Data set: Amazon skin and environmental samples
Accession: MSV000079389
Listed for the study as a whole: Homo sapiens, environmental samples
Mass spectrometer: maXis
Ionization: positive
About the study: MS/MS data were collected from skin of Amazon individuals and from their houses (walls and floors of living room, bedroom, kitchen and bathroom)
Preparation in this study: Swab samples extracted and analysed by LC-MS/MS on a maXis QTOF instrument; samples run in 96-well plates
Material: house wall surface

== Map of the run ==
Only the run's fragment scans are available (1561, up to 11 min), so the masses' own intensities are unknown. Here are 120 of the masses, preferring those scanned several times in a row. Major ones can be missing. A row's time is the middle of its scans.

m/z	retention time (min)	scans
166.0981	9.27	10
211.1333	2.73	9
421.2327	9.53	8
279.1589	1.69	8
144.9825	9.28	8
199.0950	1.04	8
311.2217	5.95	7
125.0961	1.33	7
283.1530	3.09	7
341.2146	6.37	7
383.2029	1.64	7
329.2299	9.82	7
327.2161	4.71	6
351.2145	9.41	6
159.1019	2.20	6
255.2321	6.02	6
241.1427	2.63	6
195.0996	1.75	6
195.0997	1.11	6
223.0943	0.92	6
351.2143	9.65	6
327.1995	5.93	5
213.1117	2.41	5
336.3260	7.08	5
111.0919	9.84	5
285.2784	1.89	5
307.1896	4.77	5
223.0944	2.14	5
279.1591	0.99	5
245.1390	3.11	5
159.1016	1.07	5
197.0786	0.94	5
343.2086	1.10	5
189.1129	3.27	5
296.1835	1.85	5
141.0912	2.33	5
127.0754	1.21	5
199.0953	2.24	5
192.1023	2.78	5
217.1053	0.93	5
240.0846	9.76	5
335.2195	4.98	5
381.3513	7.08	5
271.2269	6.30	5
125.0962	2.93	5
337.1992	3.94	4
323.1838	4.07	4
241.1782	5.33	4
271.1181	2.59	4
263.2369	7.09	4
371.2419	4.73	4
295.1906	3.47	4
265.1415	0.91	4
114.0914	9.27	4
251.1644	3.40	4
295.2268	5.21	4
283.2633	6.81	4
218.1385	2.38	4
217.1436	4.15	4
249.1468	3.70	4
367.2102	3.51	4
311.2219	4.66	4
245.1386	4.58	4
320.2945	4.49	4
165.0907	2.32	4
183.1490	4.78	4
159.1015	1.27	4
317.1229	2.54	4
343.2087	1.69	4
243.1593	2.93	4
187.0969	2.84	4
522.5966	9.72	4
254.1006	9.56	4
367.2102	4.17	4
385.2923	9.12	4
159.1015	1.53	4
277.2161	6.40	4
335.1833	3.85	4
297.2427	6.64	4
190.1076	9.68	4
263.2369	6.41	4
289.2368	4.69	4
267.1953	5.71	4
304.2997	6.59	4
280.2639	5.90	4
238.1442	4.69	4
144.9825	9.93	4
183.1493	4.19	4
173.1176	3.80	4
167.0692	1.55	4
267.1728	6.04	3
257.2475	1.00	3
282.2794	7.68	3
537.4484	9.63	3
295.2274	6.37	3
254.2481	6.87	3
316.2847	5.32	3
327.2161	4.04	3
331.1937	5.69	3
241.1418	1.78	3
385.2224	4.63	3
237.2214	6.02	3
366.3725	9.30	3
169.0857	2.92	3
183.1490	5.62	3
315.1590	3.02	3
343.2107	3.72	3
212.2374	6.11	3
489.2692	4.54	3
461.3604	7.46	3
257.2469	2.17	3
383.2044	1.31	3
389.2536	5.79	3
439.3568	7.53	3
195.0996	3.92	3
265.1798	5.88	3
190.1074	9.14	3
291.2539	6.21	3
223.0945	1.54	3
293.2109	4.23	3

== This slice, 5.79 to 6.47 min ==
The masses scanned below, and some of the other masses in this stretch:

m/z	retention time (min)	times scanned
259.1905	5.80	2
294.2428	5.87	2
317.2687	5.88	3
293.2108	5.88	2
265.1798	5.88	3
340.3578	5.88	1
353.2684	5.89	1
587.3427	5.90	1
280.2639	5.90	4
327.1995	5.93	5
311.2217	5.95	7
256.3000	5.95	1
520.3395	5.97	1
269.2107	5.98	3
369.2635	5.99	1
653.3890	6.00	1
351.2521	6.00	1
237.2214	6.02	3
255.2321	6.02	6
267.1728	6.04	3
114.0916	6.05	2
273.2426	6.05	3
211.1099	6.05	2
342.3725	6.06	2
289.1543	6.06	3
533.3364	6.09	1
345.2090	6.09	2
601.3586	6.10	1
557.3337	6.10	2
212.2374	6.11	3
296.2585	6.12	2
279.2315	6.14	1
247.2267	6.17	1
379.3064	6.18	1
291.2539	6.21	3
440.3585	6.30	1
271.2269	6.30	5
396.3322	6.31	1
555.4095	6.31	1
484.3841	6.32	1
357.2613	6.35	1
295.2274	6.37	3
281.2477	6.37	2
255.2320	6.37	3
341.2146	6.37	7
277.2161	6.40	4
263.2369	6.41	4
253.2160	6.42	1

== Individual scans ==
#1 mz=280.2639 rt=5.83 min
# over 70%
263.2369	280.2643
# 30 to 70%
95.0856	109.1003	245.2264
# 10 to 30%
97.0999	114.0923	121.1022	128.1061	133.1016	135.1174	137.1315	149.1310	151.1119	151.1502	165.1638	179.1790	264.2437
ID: Mass differences fit NH3 to 263.2369, H2O + NH3 to 245.2264. Assigned ions: 263.2369 C18H31O+, 109.1003 C8H13+, 95.0856 C7H11+. A weak lead: FA 18:2 amide, C18H33NO, [M+H]+.

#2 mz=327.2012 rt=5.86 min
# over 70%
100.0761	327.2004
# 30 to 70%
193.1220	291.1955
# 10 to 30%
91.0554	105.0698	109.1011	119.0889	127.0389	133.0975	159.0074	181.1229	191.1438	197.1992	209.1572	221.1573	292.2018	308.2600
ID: Ion formula probably C18H31O3S+. This scan alone may not settle the call.

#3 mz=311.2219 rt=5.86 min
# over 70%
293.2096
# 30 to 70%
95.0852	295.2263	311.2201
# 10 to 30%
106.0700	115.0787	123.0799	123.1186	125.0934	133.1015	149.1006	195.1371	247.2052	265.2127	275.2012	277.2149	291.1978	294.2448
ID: Mass differences fit H2O to 293.2096, 2 H2O to 275.2012, CH2O2 + H2O to 247.2052. Fragments: 293.2096 C18H29O3+, 275.2012 C18H27O2+, 247.2052 C17H27O+, 133.1015 C10H13+, 123.0799 C8H11O+, 95.0852 C7H11+. The ion is C18H31O4+.

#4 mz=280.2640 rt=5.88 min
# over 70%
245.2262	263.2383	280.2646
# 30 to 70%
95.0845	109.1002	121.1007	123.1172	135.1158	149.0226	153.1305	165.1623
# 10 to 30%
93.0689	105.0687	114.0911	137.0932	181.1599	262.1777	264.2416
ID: Mass differences fit NH3 to 263.2383, H2O + NH3 to 245.2262. Peaks explained: 263.2383 C18H31O+, 245.2262 C18H29+, 135.1158 C10H15+, 123.1172 C9H15+, 121.1007 C9H13+, 109.1002 C8H13+. A weak lead: FA 18:2 amide, C18H33NO, [M+H]+.

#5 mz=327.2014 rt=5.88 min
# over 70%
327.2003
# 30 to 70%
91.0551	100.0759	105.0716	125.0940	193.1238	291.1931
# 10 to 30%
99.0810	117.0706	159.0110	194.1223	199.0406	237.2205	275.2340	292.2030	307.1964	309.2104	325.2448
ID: Ion formula probably C18H31O3S+. This scan alone may not settle the call.

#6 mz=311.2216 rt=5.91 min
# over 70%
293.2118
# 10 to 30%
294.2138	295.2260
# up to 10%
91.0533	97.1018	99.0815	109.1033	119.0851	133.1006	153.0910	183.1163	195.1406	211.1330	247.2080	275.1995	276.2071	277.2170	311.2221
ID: Fragments: 293.2118 C18H29O3+, 275.1995 C18H27O2+. The ion is C18H31O4+.

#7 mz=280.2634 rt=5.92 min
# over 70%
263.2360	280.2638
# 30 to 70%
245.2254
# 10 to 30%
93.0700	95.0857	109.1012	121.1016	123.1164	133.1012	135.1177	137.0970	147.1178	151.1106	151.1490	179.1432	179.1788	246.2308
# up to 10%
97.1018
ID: The ion is C18H34NO+.

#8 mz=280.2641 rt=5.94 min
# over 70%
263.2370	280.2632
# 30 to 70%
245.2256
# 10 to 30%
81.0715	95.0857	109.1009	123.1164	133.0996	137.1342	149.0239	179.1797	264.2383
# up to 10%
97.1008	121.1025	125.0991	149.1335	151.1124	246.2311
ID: Peaks explained: 263.2370 C18H31O+, 245.2256 C18H29+, 109.1009 C8H13+, 95.0857 C7H11+. The ion is C18H34NO+.

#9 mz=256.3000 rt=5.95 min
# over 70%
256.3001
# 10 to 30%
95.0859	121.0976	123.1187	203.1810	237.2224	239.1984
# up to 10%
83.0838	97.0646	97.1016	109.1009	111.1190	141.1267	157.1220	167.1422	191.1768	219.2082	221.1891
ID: Ion formula probably C17H38N+. The call may need more than this one scan.

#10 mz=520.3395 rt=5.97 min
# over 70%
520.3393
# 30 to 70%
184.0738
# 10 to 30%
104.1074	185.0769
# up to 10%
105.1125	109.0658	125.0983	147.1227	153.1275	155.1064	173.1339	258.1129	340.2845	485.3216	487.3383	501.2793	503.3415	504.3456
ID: Lipid: LPC 18:2 (C26H50NO7P, [M+H]+).

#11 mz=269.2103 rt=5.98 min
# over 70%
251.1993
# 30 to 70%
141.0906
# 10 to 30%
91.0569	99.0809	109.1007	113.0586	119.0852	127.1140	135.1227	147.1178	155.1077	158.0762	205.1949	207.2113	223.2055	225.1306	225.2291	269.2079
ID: Ion formula probably C16H29O3+.

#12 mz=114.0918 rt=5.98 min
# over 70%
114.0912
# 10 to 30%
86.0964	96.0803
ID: The ion is C6H12NO+.

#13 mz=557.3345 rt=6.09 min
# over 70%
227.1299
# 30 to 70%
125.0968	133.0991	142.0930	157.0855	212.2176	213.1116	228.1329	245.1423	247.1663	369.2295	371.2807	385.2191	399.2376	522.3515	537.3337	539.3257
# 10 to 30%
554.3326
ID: Mass differences fit H2O to 539.3257. Small ions: 125.0968 C8H13O+. Candidate ion formulas, none certain: C30H45N4O6+, score 0.12.

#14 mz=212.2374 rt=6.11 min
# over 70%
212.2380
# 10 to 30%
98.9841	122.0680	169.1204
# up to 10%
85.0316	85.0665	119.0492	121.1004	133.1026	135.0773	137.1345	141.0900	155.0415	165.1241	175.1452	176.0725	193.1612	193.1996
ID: Ion formula probably C14H30N+. Possibly formed in the source.

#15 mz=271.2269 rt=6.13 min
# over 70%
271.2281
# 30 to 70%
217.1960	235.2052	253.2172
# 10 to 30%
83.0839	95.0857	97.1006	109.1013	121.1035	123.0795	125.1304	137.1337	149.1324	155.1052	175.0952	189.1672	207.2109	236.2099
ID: Mass differences fit 2 H2O to 235.2052, 3 H2O to 217.1960, CH2O2 + H2O to 207.2109. Assigned product ions: 253.2172 C16H29O2+, 235.2052 C16H27O+, 217.1960 C16H25+. Likely formula C16H30O3 ([M+H]+, ion C16H31O3+).

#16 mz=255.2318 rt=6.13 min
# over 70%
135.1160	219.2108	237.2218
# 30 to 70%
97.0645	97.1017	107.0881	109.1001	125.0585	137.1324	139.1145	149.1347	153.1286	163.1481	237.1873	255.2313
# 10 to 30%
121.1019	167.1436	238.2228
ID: Mass differences fit H2O to 237.2218, 2 H2O to 219.2108. The ion is C16H31O2+.

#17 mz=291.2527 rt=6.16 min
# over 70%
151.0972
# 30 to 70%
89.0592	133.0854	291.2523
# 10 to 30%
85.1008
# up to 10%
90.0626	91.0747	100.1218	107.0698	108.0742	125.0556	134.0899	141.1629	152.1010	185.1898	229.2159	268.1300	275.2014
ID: Fragment formulas: 151.0972 C6H15O4+, 85.1008 C6H13+. Likely formula C16H34O4 ([M+H]+, ion C16H35O4+). Likely class: Organooxygen compounds.

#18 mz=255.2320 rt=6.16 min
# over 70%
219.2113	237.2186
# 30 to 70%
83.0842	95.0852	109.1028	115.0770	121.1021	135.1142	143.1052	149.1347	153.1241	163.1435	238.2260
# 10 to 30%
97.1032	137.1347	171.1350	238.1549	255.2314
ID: Mass differences fit 2 H2O to 219.2113. The ion is C16H31O2+. Some main peaks are unassigned, so the spectrum may be mixed.

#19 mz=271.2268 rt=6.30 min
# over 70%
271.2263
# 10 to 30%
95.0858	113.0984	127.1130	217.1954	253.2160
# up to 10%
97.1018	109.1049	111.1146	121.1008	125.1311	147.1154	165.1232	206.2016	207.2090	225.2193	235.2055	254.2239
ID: Mass differences fit H2O to 253.2160, 2 H2O to 235.2055, 3 H2O to 217.1954. The ion is C16H31O3+. This scan alone may not settle the call.

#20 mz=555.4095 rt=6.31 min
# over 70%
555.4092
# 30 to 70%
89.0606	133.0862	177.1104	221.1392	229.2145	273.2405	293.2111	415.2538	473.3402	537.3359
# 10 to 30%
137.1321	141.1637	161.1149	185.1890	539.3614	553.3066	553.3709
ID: The ion is C28H59O10+. This scan alone may not settle the call.

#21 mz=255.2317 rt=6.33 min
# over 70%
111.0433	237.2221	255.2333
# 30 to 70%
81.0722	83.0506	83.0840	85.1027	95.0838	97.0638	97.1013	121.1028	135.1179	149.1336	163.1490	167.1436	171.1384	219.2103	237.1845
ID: Mass differences fit 2 H2O to 219.2103. Assigned product ions: 237.2221 C16H29O+, 219.2103 C16H27+, 171.1384 C10H19O2+, 167.1436 C11H19O+, 135.1179 C10H15+, 97.0638 C6H9O+. Probably FA 16:1, C16H30O2, as [M+H]+.

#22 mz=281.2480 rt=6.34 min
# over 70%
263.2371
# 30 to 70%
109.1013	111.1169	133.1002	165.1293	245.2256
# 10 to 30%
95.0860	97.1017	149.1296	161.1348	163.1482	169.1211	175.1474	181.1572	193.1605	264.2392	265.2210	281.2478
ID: Mass differences fit H2O to 263.2371, 2 H2O to 245.2256. The ion is C18H33O2+. This scan alone may not settle the call.

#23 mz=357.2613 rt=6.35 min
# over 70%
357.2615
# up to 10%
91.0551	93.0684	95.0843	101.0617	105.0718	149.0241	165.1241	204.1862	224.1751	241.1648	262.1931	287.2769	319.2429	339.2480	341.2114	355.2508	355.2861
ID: The ion is C18H38NaO5+. This ion alone may not settle the call.

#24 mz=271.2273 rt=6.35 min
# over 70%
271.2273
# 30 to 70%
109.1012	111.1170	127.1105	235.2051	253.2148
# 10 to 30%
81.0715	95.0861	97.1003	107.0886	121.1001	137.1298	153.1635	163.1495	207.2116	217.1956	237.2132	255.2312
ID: Mass differences fit 2 H2O to 235.2051, 3 H2O to 217.1956, CH2O2 + H2O to 207.2116. The ion is C16H31O3+.

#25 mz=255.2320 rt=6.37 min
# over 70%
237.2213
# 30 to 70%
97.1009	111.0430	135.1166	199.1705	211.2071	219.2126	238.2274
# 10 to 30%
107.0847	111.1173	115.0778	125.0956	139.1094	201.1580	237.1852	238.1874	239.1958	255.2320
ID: Mass differences fit H2O to 237.2213. The ion is C16H31O2+. Some main peaks are unassigned, so the spectrum may be mixed.

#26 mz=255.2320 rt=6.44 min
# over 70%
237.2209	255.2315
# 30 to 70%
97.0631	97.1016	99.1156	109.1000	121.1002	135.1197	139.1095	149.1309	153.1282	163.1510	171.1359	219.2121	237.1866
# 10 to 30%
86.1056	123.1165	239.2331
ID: Mass differences fit H2O to 237.2209. Peaks explained: 237.2209 C16H29O+, 219.2121 C16H27+, 153.1282 C10H17O+, 123.1165 C9H15+, 121.1002 C9H13+, 97.1016 C7H13+. The ion is C16H31O2+. Some main peaks are unassigned, so the spectrum may be mixed.

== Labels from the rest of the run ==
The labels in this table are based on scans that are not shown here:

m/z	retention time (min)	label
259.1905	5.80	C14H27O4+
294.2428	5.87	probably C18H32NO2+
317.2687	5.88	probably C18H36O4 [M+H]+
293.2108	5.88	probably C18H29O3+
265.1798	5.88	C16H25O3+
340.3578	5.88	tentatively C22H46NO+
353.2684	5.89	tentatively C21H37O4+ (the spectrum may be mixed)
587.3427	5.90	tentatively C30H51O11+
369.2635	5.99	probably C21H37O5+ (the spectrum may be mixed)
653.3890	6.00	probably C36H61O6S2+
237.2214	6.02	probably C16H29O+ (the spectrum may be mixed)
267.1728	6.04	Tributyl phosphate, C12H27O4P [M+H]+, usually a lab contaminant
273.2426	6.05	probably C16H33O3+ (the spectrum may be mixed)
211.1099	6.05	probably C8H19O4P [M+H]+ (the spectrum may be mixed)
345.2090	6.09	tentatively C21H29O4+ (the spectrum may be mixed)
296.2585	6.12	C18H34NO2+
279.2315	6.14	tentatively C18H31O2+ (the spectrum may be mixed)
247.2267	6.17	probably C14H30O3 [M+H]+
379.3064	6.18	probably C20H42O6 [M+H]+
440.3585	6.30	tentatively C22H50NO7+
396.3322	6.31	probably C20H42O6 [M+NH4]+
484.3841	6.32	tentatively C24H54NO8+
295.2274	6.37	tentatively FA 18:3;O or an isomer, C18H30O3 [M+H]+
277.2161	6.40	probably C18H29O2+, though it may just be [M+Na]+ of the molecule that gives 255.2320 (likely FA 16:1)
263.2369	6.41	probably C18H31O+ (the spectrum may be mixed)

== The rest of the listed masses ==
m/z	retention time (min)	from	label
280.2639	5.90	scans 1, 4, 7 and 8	tentatively FA 18:2 amide, C18H33NO [M+H]+
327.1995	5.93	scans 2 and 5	tentatively C18H31O3S+
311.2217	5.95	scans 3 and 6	probably C18H31O4+
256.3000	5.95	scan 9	tentatively C17H38N+
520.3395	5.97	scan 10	LPC 18:2, C26H50NO7P [M+H]+
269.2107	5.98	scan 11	tentatively C16H29O3+
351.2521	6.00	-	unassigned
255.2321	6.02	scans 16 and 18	probably C16H31O2+
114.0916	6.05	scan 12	C6H12NO+
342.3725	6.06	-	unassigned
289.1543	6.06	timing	probably [M+Na]+ of the molecule that gives 267.1728 (Tributyl phosphate), usually a lab contaminant
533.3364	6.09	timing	probably [2M+H]+ of the molecule that gives 267.1728 (Tributyl phosphate), usually a lab contaminant
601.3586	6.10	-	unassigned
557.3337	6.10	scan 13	unassigned
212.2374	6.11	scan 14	tentatively C14H30N+
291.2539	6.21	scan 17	probably C16H34O4 [M+H]+
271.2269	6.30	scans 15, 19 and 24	probably C16H30O3 [M+H]+
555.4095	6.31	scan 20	probably C28H59O10+
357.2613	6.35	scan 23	probably C18H38NaO5+
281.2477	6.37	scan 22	probably C18H33O2+
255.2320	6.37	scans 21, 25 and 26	likely FA 16:1, C16H30O2 [M+H]+
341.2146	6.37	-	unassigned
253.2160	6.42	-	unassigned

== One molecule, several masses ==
- At 6.04 min, 3 masses probably come from one molecule, Tributyl phosphate (C12H27O4P), usually a lab contaminant: 267.1728 [M+H]+, 289.1543 [M+Na]+ and 533.3364 [2M+H]+.